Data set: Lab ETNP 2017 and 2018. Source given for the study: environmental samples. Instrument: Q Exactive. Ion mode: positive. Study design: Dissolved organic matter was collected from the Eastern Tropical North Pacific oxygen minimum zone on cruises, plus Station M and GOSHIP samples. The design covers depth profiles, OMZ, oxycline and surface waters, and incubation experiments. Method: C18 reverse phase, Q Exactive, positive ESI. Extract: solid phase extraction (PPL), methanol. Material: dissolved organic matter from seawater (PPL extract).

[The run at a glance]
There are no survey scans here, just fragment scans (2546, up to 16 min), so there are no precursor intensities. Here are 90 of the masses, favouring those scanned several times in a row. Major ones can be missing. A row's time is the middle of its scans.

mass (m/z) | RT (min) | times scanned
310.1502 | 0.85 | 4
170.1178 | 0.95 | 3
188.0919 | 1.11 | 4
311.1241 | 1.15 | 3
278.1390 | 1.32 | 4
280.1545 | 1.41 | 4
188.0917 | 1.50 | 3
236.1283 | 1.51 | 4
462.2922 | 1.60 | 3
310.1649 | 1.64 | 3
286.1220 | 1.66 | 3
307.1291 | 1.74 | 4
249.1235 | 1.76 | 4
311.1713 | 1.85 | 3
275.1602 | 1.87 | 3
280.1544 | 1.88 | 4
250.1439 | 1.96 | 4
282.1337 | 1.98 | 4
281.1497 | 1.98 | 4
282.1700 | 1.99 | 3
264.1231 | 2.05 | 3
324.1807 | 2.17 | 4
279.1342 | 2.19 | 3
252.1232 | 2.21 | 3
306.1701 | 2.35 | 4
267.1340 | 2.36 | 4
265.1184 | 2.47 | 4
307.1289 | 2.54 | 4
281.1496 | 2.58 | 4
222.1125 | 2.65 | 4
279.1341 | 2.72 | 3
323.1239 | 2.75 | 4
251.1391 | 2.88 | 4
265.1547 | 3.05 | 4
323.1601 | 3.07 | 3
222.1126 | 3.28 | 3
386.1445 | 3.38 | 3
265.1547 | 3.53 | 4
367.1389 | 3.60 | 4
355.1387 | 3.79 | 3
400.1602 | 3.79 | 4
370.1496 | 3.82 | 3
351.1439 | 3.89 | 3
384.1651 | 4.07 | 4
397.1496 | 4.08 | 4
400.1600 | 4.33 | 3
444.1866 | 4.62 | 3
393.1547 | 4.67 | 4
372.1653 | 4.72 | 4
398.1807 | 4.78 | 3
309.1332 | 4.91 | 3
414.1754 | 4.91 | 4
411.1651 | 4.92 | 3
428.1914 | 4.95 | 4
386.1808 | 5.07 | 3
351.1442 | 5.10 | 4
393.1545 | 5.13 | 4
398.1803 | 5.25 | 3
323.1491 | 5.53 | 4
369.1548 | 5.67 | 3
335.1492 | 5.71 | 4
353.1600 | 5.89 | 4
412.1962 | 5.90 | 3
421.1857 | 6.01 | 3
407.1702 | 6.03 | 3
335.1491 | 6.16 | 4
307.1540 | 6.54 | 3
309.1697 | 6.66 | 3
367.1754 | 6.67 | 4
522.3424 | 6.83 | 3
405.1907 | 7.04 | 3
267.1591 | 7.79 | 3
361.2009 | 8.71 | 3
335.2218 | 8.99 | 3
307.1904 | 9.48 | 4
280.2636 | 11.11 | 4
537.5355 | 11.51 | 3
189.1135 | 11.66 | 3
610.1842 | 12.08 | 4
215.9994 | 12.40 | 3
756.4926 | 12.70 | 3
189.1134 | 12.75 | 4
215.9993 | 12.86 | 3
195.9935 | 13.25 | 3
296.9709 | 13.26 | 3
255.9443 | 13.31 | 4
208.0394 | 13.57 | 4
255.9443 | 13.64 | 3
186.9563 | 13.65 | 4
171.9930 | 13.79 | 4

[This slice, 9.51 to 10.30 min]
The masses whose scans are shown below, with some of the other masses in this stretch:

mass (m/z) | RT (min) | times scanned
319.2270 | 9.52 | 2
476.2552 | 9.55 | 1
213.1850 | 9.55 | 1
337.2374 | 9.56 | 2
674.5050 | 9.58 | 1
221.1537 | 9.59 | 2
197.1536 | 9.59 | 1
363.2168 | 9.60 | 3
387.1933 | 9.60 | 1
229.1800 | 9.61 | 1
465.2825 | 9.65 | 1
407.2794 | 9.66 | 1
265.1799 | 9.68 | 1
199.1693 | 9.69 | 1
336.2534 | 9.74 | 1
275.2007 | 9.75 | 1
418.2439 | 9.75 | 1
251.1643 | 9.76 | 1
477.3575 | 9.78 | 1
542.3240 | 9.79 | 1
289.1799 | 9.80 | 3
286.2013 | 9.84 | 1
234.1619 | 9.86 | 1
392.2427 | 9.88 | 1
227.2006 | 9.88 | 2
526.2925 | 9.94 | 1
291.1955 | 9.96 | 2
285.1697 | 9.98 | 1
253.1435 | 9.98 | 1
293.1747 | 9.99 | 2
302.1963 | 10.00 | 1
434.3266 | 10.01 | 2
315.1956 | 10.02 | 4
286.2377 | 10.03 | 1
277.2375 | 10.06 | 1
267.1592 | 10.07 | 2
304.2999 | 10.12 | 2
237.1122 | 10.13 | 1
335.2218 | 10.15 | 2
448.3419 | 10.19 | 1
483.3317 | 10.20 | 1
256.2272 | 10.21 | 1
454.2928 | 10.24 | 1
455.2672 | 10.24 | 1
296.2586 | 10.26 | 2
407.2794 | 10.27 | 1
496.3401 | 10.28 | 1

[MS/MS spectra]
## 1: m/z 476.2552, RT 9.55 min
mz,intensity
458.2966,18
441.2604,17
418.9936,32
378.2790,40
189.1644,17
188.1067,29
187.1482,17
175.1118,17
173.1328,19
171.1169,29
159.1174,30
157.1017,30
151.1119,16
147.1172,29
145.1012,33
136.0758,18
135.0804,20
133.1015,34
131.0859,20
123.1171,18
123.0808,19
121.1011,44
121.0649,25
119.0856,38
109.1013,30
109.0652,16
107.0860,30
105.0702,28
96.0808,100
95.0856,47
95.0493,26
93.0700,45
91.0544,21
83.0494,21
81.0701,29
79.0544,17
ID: Mass differences fit H3PO4 to 378.2790. By mass alone: 173.1328 C13H17+, 171.1169 C13H15+, 159.1174 C12H15+, 157.1017 C12H13+, 151.1119 C10H15O+, 147.1172 C11H15+, 136.0758 C8H10NO+, 135.0804 C9H11O+, 131.0859 C10H11+, 123.1171 C9H15+, 123.0808 C8H11O+, 121.0649 C8H9O+, 119.0856 C9H11+, 109.1013 C8H13+, 109.0652 C7H9O+, 107.0860 C8H11+, 105.0702 C8H9+, 96.0808 C6H10N+, 95.0856 C7H11+, 95.0493 C6H7O+, 93.0700 C7H9+, 91.0544 C7H7+, 83.0494 C5H7O+, 81.0701 C6H9+, 79.0544 C6H7+. Often a marker: 136.0758 (tyrosine immonium), 91.0544 (benzyl or tropylium); isomers are possible.

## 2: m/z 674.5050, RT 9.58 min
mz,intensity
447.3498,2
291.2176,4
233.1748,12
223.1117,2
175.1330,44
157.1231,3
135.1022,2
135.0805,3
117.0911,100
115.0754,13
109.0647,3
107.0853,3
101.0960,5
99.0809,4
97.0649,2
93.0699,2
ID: [M+NH4]+ of C33H68O12, probably PPG (11), CC(O)COC(C)COC(C)COC(C)COC(C)COC(C)COC(C)COC(C)COC(C)COC(C)COC(C)CO. Likely class: Organooxygen compounds.
Candidates for C33H68O12 [M+NH4]+, with the chance of each: PPG (11), CC(O)COC(C)COC(C)COC(C)COC(C)COC(C)COC(C)COC(C)COC(C)COC(C)COC(C)CO 71% | other 29%
Assigned peaks: m/z 233.1748 C12H25O4+ | m/z 175.1330 C9H19O3+ | m/z 117.0911 C6H13O2+ | m/z 115.0754 C6H11O2+ | m/z 101.0960 C6H13O+ | m/z 99.0809 C6H11O+

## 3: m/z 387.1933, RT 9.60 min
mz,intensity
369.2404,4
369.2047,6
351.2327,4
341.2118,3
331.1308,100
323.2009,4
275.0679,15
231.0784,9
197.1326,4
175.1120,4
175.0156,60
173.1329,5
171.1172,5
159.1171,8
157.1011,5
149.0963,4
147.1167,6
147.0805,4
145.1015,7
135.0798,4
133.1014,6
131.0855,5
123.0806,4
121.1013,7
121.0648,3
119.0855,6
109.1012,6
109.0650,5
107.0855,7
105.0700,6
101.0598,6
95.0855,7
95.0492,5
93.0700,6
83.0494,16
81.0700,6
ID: Best ion formula, uncertain: C21H27N2O5+. A better scan would help confirm this.

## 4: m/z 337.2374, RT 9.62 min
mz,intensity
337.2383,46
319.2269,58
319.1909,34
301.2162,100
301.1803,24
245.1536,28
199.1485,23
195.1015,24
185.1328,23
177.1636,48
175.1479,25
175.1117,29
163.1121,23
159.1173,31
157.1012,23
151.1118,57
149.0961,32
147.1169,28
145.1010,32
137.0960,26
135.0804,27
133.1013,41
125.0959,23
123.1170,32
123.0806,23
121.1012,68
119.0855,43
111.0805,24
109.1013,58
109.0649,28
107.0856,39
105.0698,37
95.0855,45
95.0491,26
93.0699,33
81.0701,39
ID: The ion is C20H33O4+.
Assigned peaks: m/z 337.2383 C20H33O4+ (precursor) | m/z 319.2269 C20H31O3+ | m/z 301.2162 C20H29O2+ | m/z 195.1015 C11H15O3+ | m/z 185.1328 C14H17+ | m/z 177.1636 C13H21+ | m/z 175.1479 C13H19+ | m/z 175.1117 C12H15O+ | m/z 163.1121 C11H15O+ | m/z 159.1173 C12H15+ | m/z 157.1012 C12H13+ | m/z 151.1118 C10H15O+ | m/z 149.0961 C10H13O+ | m/z 147.1169 C11H15+ | m/z 137.0960 C9H13O+ | m/z 135.0804 C9H11O+ | m/z 125.0959 C8H13O+ | m/z 123.1170 C9H15+ | m/z 123.0806 C8H11O+ | m/z 119.0855 C9H11+ | m/z 111.0805 C7H11O+ | m/z 109.1013 C8H13+ | m/z 109.0649 C7H9O+ | m/z 107.0856 C8H11+ | m/z 105.0698 C8H9+ | m/z 95.0855 C7H11+ | m/z 95.0491 C6H7O+ | m/z 93.0699 C7H9+ | m/z 81.0701 C6H9+

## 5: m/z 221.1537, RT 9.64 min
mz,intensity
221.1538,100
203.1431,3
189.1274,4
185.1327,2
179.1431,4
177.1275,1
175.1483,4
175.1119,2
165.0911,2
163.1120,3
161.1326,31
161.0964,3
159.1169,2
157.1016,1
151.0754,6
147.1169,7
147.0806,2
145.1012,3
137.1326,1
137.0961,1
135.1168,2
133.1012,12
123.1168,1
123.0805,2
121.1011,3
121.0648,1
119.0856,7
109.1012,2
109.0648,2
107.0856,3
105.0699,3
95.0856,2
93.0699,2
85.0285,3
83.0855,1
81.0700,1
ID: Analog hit: Walleminone | C=C1CC(O)C(O)C(C)C(=O)CC2C1CC2(C)C | [M+H-H2O]+ | delta -14.0157 | -CH2. That gives C14H21O2+. Treat the relationship as a lead only.
Assigned peaks: m/z 221.1538 C14H21O2+ (precursor) | m/z 203.1431 C14H19O+ | m/z 185.1327 C14H17+ | m/z 177.1275 C12H17O+ | m/z 175.1483 C13H19+ | m/z 175.1119 C12H15O+ | m/z 165.0911 C10H13O2+ | m/z 163.1120 C11H15O+ | m/z 161.1326 C12H17+ | m/z 161.0964 C11H13O+ | m/z 159.1169 C12H15+ | m/z 157.1016 C12H13+ | m/z 151.0754 C9H11O2+ | m/z 147.1169 C11H15+ | m/z 147.0806 C10H11O+ | m/z 135.1168 C10H15+ | m/z 123.1168 C9H15+ | m/z 123.0805 C8H11O+ | m/z 121.0648 C8H9O+ | m/z 119.0856 C9H11+ | m/z 109.1012 C8H13+ | m/z 109.0648 C7H9O+ | m/z 107.0856 C8H11+ | m/z 105.0699 C8H9+ | m/z 95.0856 C7H11+ | m/z 93.0699 C7H9+ | m/z 83.0855 C6H11+ | m/z 81.0700 C6H9+

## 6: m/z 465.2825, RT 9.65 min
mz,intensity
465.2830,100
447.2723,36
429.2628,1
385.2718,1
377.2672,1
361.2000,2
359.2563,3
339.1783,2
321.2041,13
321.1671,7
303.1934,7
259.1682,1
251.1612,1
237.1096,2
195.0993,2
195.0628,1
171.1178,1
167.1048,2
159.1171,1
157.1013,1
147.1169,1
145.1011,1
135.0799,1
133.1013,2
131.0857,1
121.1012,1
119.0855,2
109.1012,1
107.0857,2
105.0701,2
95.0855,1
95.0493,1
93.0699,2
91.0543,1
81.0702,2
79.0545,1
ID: C24H42NaO7+; most likely C24H42O7 as [M+Na]+. No structure assigned.
Assigned peaks: m/z 465.2830 C24H42NaO7+ (precursor) | m/z 447.2723 C24H40NaO6+ | m/z 359.2563 C21H36NaO3+ | m/z 339.1783 C16H28NaO6+ | m/z 321.2041 C17H30NaO4+ | m/z 321.1671 C16H26NaO5+ | m/z 303.1934 C17H28NaO3+ | m/z 237.1096 C11H18NaO4+ | m/z 195.0993 C9H16NaO3+ | m/z 167.1048 C8H16NaO2+ | m/z 119.0855 C9H11+ | m/z 107.0857 C8H11+ | m/z 105.0701 C8H9+ | m/z 95.0493 C6H7O+ | m/z 93.0699 C7H9+ | m/z 81.0702 C6H9+

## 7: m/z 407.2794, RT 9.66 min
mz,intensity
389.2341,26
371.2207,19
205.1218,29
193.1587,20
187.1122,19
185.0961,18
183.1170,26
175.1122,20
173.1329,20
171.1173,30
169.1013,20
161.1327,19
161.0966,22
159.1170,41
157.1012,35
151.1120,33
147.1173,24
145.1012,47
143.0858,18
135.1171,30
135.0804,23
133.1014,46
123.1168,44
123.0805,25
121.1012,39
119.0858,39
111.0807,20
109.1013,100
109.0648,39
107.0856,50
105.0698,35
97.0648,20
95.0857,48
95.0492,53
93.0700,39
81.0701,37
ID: C24H39O5+; most likely C24H38O5 as [M+H]+. No structure assigned.
Assigned peaks: m/z 205.1218 C13H17O2+ | m/z 193.1587 C13H21O+ | m/z 187.1122 C13H15O+ | m/z 185.0961 C13H13O+ | m/z 183.1170 C14H15+ | m/z 175.1122 C12H15O+ | m/z 173.1329 C13H17+ | m/z 171.1173 C13H15+ | m/z 169.1013 C13H13+ | m/z 161.1327 C12H17+ | m/z 161.0966 C11H13O+ | m/z 159.1170 C12H15+ | m/z 157.1012 C12H13+ | m/z 151.1120 C10H15O+ | m/z 147.1173 C11H15+ | m/z 143.0858 C11H11+ | m/z 135.1171 C10H15+ | m/z 135.0804 C9H11O+ | m/z 123.1168 C9H15+ | m/z 123.0805 C8H11O+ | m/z 119.0858 C9H11+ | m/z 111.0807 C7H11O+ | m/z 109.1013 C8H13+ | m/z 109.0648 C7H9O+ | m/z 107.0856 C8H11+ | m/z 105.0698 C8H9+ | m/z 97.0648 C6H9O+ | m/z 95.0857 C7H11+ | m/z 95.0492 C6H7O+ | m/z 93.0700 C7H9+ | m/z 81.0701 C6H9+

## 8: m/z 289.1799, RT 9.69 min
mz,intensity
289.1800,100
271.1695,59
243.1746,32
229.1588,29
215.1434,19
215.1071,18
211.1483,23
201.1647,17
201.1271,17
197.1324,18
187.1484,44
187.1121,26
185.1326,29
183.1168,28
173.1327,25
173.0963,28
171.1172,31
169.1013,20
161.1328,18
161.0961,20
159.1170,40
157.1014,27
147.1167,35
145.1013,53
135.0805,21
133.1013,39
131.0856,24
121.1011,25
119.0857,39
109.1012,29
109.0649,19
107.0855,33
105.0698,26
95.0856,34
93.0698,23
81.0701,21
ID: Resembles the [M+H-H2O]+ spectrum of Iloprost (CC#CCC(C)C(O)C=CC1C(O)CC2CC(=CCCCC(=O)O)CC21, m/z 343.2268); the precursor differs by -C4H6. Ion formula C18H25O3+. The scaffold is a hypothesis.
Assigned peaks: m/z 289.1800 C18H25O3+ (precursor) | m/z 271.1695 C18H23O2+ | m/z 211.1483 C16H19+ | m/z 201.1271 C14H17O+ | m/z 197.1324 C15H17+ | m/z 187.1121 C13H15O+ | m/z 185.1326 C14H17+ | m/z 183.1168 C14H15+ | m/z 173.1327 C13H17+ | m/z 171.1172 C13H15+ | m/z 169.1013 C13H13+ | m/z 161.1328 C12H17+ | m/z 161.0961 C11H13O+ | m/z 159.1170 C12H15+ | m/z 157.1014 C12H13+ | m/z 147.1167 C11H15+ | m/z 131.0856 C10H11+ | m/z 119.0857 C9H11+ | m/z 109.1012 C8H13+ | m/z 109.0649 C7H9O+ | m/z 107.0855 C8H11+ | m/z 105.0698 C8H9+ | m/z 95.0856 C7H11+ | m/z 93.0698 C7H9+ | m/z 81.0701 C6H9+

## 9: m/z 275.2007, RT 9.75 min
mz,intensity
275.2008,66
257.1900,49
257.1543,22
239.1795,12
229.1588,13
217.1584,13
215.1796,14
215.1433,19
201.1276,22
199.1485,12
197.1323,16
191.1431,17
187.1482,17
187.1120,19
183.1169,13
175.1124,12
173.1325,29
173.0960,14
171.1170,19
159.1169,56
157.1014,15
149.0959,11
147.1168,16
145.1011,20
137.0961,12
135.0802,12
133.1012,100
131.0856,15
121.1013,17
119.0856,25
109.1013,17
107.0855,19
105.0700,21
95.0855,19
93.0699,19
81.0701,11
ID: The ion is C18H27O2+. Likely class: Prenol lipids.
Assigned peaks: m/z 275.2008 C18H27O2+ (precursor) | m/z 257.1900 C18H25O+ | m/z 239.1795 C18H23+ | m/z 229.1588 C16H21O+ | m/z 217.1584 C15H21O+ | m/z 215.1796 C16H23+ | m/z 215.1433 C15H19O+ | m/z 201.1276 C14H17O+ | m/z 199.1485 C15H19+ | m/z 197.1323 C15H17+ | m/z 191.1431 C13H19O+ | m/z 187.1482 C14H19+ | m/z 187.1120 C13H15O+ | m/z 175.1124 C12H15O+ | m/z 173.1325 C13H17+ | m/z 173.0960 C12H13O+ | m/z 171.1170 C13H15+ | m/z 159.1169 C12H15+ | m/z 157.1014 C12H13+ | m/z 149.0959 C10H13O+ | m/z 147.1168 C11H15+ | m/z 137.0961 C9H13O+ | m/z 135.0802 C9H11O+ | m/z 131.0856 C10H11+ | m/z 119.0856 C9H11+ | m/z 109.1013 C8H13+ | m/z 107.0855 C8H11+ | m/z 105.0700 C8H9+ | m/z 95.0855 C7H11+ | m/z 93.0699 C7H9+ | m/z 81.0701 C6H9+

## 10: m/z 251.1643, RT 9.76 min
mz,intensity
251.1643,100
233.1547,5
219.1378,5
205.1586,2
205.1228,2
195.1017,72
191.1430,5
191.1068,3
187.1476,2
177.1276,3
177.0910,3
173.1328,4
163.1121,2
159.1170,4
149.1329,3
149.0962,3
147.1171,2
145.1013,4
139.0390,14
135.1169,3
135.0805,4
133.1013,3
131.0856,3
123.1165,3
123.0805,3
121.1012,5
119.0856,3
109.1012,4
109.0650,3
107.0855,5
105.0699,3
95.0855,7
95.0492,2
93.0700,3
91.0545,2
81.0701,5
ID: Level 3: related to the [M+H]+ ion of alpha-Cyperone, C=C(C)C1C=C2C(C)C(=O)CCC2(C)CC1, with +O2 (+31.9898 Da). So [M+H]+ of C15H22O3. The scaffold is a hypothesis.
Assigned peaks: m/z 251.1643 C15H23O3+ (precursor) | m/z 233.1547 C15H21O2+ | m/z 205.1228 C13H17O2+ | m/z 195.1017 C11H15O3+ | m/z 191.1430 C13H19O+ | m/z 191.1068 C12H15O2+ | m/z 177.1276 C12H17O+ | m/z 177.0910 C11H13O2+ | m/z 173.1328 C13H17+ | m/z 163.1121 C11H15O+ | m/z 159.1170 C12H15+ | m/z 149.1329 C11H17+ | m/z 149.0962 C10H13O+ | m/z 147.1171 C11H15+ | m/z 135.1169 C10H15+ | m/z 135.0805 C9H11O+ | m/z 131.0856 C10H11+ | m/z 123.1165 C9H15+ | m/z 123.0805 C8H11O+ | m/z 119.0856 C9H11+ | m/z 109.1012 C8H13+ | m/z 109.0650 C7H9O+ | m/z 107.0855 C8H11+ | m/z 105.0699 C8H9+ | m/z 95.0855 C7H11+ | m/z 93.0700 C7H9+ | m/z 91.0545 C7H7+ | m/z 81.0701 C6H9+

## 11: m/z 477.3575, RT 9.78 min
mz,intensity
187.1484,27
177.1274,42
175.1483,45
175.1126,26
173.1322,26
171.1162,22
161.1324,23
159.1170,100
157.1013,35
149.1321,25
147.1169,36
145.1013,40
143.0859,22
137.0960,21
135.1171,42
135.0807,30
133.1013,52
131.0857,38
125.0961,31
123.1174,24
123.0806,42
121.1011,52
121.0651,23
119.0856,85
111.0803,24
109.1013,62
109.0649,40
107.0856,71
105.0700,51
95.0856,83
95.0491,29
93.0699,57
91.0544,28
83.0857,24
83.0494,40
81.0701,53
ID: The ion is C29H49O5+.
Assigned peaks: m/z 187.1484 C14H19+ | m/z 177.1274 C12H17O+ | m/z 175.1483 C13H19+ | m/z 175.1126 C12H15O+ | m/z 173.1322 C13H17+ | m/z 171.1162 C13H15+ | m/z 161.1324 C12H17+ | m/z 159.1170 C12H15+ | m/z 157.1013 C12H13+ | m/z 149.1321 C11H17+ | m/z 147.1169 C11H15+ | m/z 143.0859 C11H11+ | m/z 137.0960 C9H13O+ | m/z 135.1171 C10H15+ | m/z 135.0807 C9H11O+ | m/z 131.0857 C10H11+ | m/z 125.0961 C8H13O+ | m/z 123.1174 C9H15+ | m/z 123.0806 C8H11O+ | m/z 121.0651 C8H9O+ | m/z 119.0856 C9H11+ | m/z 111.0803 C7H11O+ | m/z 109.1013 C8H13+ | m/z 109.0649 C7H9O+ | m/z 107.0856 C8H11+ | m/z 105.0700 C8H9+ | m/z 95.0856 C7H11+ | m/z 95.0491 C6H7O+ | m/z 93.0699 C7H9+ | m/z 91.0544 C7H7+ | m/z 83.0857 C6H11+ | m/z 83.0494 C5H7O+ | m/z 81.0701 C6H9+

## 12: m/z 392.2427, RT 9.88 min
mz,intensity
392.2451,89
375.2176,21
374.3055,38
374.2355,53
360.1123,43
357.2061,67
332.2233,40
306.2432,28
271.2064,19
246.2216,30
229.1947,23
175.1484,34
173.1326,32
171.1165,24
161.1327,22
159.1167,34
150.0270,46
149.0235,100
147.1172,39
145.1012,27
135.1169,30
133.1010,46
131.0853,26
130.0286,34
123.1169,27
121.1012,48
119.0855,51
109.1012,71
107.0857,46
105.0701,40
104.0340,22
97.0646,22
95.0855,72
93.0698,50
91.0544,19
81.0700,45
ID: The ion is C22H34NO5+.
Assigned peaks: m/z 392.2451 C22H34NO5+ (precursor) | m/z 375.2176 C22H31O5+ | m/z 357.2061 C22H29O4+ | m/z 332.2233 C20H30NO3+ | m/z 306.2432 C19H32NO2+ | m/z 271.2064 C19H27O+ | m/z 246.2216 C17H28N+ | m/z 229.1947 C17H25+ | m/z 175.1484 C13H19+ | m/z 173.1326 C13H17+ | m/z 171.1165 C13H15+ | m/z 161.1327 C12H17+ | m/z 159.1167 C12H15+ | m/z 149.0235 C8H5O3+ | m/z 147.1172 C11H15+ | m/z 135.1169 C10H15+ | m/z 131.0853 C10H11+ | m/z 123.1169 C9H15+ | m/z 119.0855 C9H11+ | m/z 109.1012 C8H13+ | m/z 107.0857 C8H11+ | m/z 105.0701 C8H9+ | m/z 104.0340 C3H6NO3+ | m/z 97.0646 C6H9O+ | m/z 95.0855 C7H11+ | m/z 93.0698 C7H9+ | m/z 91.0544 C7H7+ | m/z 81.0700 C6H9+

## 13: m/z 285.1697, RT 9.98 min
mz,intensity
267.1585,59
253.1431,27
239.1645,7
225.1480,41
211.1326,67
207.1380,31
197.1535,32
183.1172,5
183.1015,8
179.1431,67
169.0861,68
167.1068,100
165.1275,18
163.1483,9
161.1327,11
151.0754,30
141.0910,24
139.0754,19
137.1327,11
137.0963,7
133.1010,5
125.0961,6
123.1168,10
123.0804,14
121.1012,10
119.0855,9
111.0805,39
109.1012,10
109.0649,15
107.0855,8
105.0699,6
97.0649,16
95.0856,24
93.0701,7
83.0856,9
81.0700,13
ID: The ion is C15H25O5+.
Assigned peaks: m/z 267.1585 C15H23O4+ | m/z 253.1431 C14H21O4+ | m/z 239.1645 C14H23O3+ | m/z 225.1480 C13H21O3+ | m/z 211.1326 C12H19O3+ | m/z 207.1380 C13H19O2+ | m/z 197.1535 C12H21O2+ | m/z 183.1172 C14H15+ | m/z 183.1015 C10H15O3+ | m/z 179.1431 C12H19O+ | m/z 169.0861 C9H13O3+ | m/z 167.1068 C10H15O2+ | m/z 165.1275 C11H17O+ | m/z 163.1483 C12H19+ | m/z 161.1327 C12H17+ | m/z 151.0754 C9H11O2+ | m/z 141.0910 C8H13O2+ | m/z 139.0754 C8H11O2+ | m/z 137.1327 C10H17+ | m/z 137.0963 C9H13O+ | m/z 125.0961 C8H13O+ | m/z 123.1168 C9H15+ | m/z 123.0804 C8H11O+ | m/z 119.0855 C9H11+ | m/z 111.0805 C7H11O+ | m/z 109.1012 C8H13+ | m/z 109.0649 C7H9O+ | m/z 107.0855 C8H11+ | m/z 105.0699 C8H9+ | m/z 97.0649 C6H9O+ | m/z 95.0856 C7H11+ | m/z 93.0701 C7H9+ | m/z 83.0856 C6H11+ | m/z 81.0700 C6H9+

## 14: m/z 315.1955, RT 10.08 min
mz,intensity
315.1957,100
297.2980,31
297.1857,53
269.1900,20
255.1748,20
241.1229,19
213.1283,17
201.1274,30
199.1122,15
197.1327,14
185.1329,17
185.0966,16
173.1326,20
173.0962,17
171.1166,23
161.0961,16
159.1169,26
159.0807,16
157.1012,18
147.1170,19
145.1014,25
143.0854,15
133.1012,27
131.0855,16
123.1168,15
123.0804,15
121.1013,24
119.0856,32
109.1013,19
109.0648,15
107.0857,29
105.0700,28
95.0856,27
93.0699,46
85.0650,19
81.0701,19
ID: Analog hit: 7-hydroxy-10-(hydroxymethyl)-4,8,11,15-tetramethylbicyclo[11.2.0]pentadeca-4,8,14-trien-6-one | CC1=CC(=O)C(O)C(C)=CC(CO)C(C)CC2C=C(C)C2CC1 | [M+H-H2O]+ | delta +13.9793 | +O -H2. Ion formula C20H27O3+. Treat the relationship as a lead only.
Assigned peaks: m/z 315.1957 C20H27O3+ (precursor) | m/z 297.1857 C20H25O2+ | m/z 269.1900 C19H25O+ | m/z 241.1229 C16H17O2+ | m/z 213.1283 C15H17O+ | m/z 201.1274 C14H17O+ | m/z 199.1122 C14H15O+ | m/z 185.1329 C14H17+ | m/z 185.0966 C13H13O+ | m/z 173.1326 C13H17+ | m/z 173.0962 C12H13O+ | m/z 171.1166 C13H15+ | m/z 161.0961 C11H13O+ | m/z 159.1169 C12H15+ | m/z 159.0807 C11H11O+ | m/z 157.1012 C12H13+ | m/z 147.1170 C11H15+ | m/z 143.0854 C11H11+ | m/z 131.0855 C10H11+ | m/z 123.1168 C9H15+ | m/z 123.0804 C8H11O+ | m/z 119.0856 C9H11+ | m/z 109.1013 C8H13+ | m/z 109.0648 C7H9O+ | m/z 107.0857 C8H11+ | m/z 105.0700 C8H9+ | m/z 95.0856 C7H11+ | m/z 93.0699 C7H9+ | m/z 81.0701 C6H9+

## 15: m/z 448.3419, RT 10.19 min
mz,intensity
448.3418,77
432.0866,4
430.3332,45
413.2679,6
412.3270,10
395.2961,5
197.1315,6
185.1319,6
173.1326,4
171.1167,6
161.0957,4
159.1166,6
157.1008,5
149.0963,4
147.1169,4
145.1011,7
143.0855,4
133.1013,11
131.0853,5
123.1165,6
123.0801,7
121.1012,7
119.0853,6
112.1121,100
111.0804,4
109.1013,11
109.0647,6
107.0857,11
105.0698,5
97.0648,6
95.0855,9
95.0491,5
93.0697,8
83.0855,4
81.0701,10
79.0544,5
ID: The ion is C27H46NO4+. Likely class: Steroids and steroid derivatives.
Assigned peaks: m/z 448.3418 C27H46NO4+ (precursor) | m/z 430.3332 C27H44NO3+ | m/z 395.2961 C27H39O2+ | m/z 185.1319 C14H17+ | m/z 171.1167 C13H15+ | m/z 159.1166 C12H15+ | m/z 157.1008 C12H13+ | m/z 147.1169 C11H15+ | m/z 143.0855 C11H11+ | m/z 131.0853 C10H11+ | m/z 123.1165 C9H15+ | m/z 123.0801 C8H11O+ | m/z 119.0853 C9H11+ | m/z 112.1121 C7H14N+ | m/z 111.0804 C7H11O+ | m/z 109.1013 C8H13+ | m/z 109.0647 C7H9O+ | m/z 107.0857 C8H11+ | m/z 105.0698 C8H9+ | m/z 97.0648 C6H9O+ | m/z 95.0855 C7H11+ | m/z 95.0491 C6H7O+ | m/z 93.0697 C7H9+ | m/z 83.0855 C6H11+ | m/z 81.0701 C6H9+ | m/z 79.0544 C6H7+

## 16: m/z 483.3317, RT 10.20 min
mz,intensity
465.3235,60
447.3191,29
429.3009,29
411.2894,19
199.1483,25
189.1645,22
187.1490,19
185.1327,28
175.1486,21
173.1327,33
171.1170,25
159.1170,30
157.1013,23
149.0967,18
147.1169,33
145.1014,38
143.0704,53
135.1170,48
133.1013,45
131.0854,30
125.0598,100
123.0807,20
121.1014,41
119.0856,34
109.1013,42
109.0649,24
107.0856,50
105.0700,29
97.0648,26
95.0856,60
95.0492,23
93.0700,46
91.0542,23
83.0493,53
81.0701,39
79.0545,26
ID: The ion is C27H47O7+.
Assigned peaks: m/z 429.3009 C27H41O4+ | m/z 411.2894 C27H39O3+ | m/z 199.1483 C15H19+ | m/z 189.1645 C14H21+ | m/z 187.1490 C14H19+ | m/z 185.1327 C14H17+ | m/z 175.1486 C13H19+ | m/z 173.1327 C13H17+ | m/z 171.1170 C13H15+ | m/z 159.1170 C12H15+ | m/z 157.1013 C12H13+ | m/z 149.0967 C10H13O+ | m/z 147.1169 C11H15+ | m/z 143.0704 C7H11O3+ | m/z 135.1170 C10H15+ | m/z 131.0854 C10H11+ | m/z 125.0598 C7H9O2+ | m/z 123.0807 C8H11O+ | m/z 119.0856 C9H11+ | m/z 109.1013 C8H13+ | m/z 109.0649 C7H9O+ | m/z 107.0856 C8H11+ | m/z 105.0700 C8H9+ | m/z 97.0648 C6H9O+ | m/z 95.0856 C7H11+ | m/z 95.0492 C6H7O+ | m/z 93.0700 C7H9+ | m/z 91.0542 C7H7+ | m/z 83.0493 C5H7O+ | m/z 81.0701 C6H9+ | m/z 79.0545 C6H7+

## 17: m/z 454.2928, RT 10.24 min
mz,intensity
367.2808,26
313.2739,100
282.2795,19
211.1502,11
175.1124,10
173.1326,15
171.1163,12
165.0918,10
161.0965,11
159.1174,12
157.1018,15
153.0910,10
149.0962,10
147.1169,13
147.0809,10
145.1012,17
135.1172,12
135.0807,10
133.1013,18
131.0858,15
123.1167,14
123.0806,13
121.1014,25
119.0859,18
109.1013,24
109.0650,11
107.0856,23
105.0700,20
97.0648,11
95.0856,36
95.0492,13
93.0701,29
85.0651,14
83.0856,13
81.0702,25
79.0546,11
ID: lysophosphatidylethanolamine; LPE 16:0; C21H44NO7P; [M+H]+. The spectrum gives chain length, not branching or attachment site.
Assigned peaks: m/z 313.2739 C19H37O3+ | m/z 282.2795 C18H36NO+ | m/z 175.1124 C12H15O+ | m/z 173.1326 C13H17+ | m/z 171.1163 C13H15+ | m/z 165.0918 C10H13O2+ | m/z 161.0965 C11H13O+ | m/z 159.1174 C12H15+ | m/z 157.1018 C12H13+ | m/z 153.0910 C9H13O2+ | m/z 149.0962 C10H13O+ | m/z 147.1169 C11H15+ | m/z 147.0809 C10H11O+ | m/z 135.1172 C10H15+ | m/z 135.0807 C9H11O+ | m/z 131.0858 C10H11+ | m/z 123.1167 C9H15+ | m/z 123.0806 C8H11O+ | m/z 119.0859 C9H11+ | m/z 109.1013 C8H13+ | m/z 109.0650 C7H9O+ | m/z 107.0856 C8H11+ | m/z 105.0700 C8H9+ | m/z 97.0648 C6H9O+ | m/z 95.0856 C7H11+ | m/z 95.0492 C6H7O+ | m/z 93.0701 C7H9+ | m/z 85.0651 C5H9O+ | m/z 83.0856 C6H11+ | m/z 81.0702 C6H9+ | m/z 79.0546 C6H7+

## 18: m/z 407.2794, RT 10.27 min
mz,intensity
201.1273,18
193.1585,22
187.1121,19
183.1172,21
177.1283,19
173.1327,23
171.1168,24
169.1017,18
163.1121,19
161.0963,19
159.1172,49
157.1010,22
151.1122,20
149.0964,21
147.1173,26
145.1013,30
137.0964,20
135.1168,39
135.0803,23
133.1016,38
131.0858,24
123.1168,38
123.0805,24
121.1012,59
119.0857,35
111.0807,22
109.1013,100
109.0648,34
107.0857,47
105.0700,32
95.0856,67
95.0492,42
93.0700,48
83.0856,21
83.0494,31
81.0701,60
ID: C24H39O5+; most likely C24H38O5 as [M+H]+. No structure assigned.
Assigned peaks: m/z 201.1273 C14H17O+ | m/z 193.1585 C13H21O+ | m/z 187.1121 C13H15O+ | m/z 183.1172 C14H15+ | m/z 177.1283 C12H17O+ | m/z 173.1327 C13H17+ | m/z 171.1168 C13H15+ | m/z 169.1017 C13H13+ | m/z 163.1121 C11H15O+ | m/z 161.0963 C11H13O+ | m/z 159.1172 C12H15+ | m/z 157.1010 C12H13+ | m/z 151.1122 C10H15O+ | m/z 149.0964 C10H13O+ | m/z 147.1173 C11H15+ | m/z 137.0964 C9H13O+ | m/z 135.1168 C10H15+ | m/z 135.0803 C9H11O+ | m/z 131.0858 C10H11+ | m/z 123.1168 C9H15+ | m/z 123.0805 C8H11O+ | m/z 119.0857 C9H11+ | m/z 111.0807 C7H11O+ | m/z 109.1013 C8H13+ | m/z 109.0648 C7H9O+ | m/z 107.0857 C8H11+ | m/z 105.0700 C8H9+ | m/z 95.0856 C7H11+ | m/z 95.0492 C6H7O+ | m/z 93.0700 C7H9+ | m/z 83.0856 C6H11+ | m/z 83.0494 C5H7O+ | m/z 81.0701 C6H9+

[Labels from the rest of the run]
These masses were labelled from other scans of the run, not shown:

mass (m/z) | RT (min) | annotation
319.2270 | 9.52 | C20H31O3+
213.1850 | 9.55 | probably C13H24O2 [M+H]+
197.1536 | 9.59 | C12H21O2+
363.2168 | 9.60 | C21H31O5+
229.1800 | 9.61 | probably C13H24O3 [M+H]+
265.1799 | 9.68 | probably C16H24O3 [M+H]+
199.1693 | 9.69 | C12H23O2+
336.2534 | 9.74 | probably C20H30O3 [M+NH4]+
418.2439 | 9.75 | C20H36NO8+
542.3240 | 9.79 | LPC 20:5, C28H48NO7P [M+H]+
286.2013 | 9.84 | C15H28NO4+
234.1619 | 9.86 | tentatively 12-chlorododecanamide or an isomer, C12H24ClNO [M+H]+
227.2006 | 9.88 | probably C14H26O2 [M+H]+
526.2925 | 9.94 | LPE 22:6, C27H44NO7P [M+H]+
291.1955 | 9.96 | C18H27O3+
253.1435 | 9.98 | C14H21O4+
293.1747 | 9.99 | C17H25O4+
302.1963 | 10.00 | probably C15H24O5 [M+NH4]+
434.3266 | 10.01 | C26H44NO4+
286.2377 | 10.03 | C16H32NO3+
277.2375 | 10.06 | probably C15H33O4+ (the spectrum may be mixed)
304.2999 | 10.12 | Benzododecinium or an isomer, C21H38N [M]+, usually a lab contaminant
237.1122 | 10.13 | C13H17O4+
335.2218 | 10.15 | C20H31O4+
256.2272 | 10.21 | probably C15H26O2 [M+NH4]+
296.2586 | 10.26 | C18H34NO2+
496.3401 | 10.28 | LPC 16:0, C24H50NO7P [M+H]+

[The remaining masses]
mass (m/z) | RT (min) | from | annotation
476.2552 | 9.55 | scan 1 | unassigned
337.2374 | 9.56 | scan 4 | C20H33O4+
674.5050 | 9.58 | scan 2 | likely PPG (11), C33H68O12 [M+NH4]+, usually a lab contaminant
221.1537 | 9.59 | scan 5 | C14H21O2+
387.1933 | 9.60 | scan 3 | tentatively C21H27N2O5+
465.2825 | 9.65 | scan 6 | probably C24H42O7 [M+Na]+
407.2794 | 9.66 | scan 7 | probably C24H38O5 [M+H]+
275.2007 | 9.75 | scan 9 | C18H27O2+
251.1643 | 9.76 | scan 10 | probably C15H22O3 [M+H]+
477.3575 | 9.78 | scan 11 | C29H49O5+
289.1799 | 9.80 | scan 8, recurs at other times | C18H25O3+ (perhaps background, or a peak's tail)
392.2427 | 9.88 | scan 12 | C22H34NO5+
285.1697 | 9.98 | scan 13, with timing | probably [M+H]+ of the molecule that gives 302.1963 (C15H24O5)
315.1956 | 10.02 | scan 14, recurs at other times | C20H27O3+ (perhaps background, or a peak's tail)
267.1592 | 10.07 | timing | probably [M+H-H2O]+ of the molecule that gives 302.1963 (C15H24O5)
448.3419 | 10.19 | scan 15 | C27H46NO4+
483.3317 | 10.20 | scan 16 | C27H47O7+
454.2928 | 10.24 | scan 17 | LPE 16:0, C21H44NO7P [M+H]+
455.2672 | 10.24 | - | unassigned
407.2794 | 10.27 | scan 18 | probably C24H38O5 [M+H]+

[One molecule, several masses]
- At 10.00 min, 3 masses probably come from one molecule, C15H24O5: 302.1963 [M+NH4]+, 285.1697 [M+H]+ and 267.1592 [M+H-H2O]+.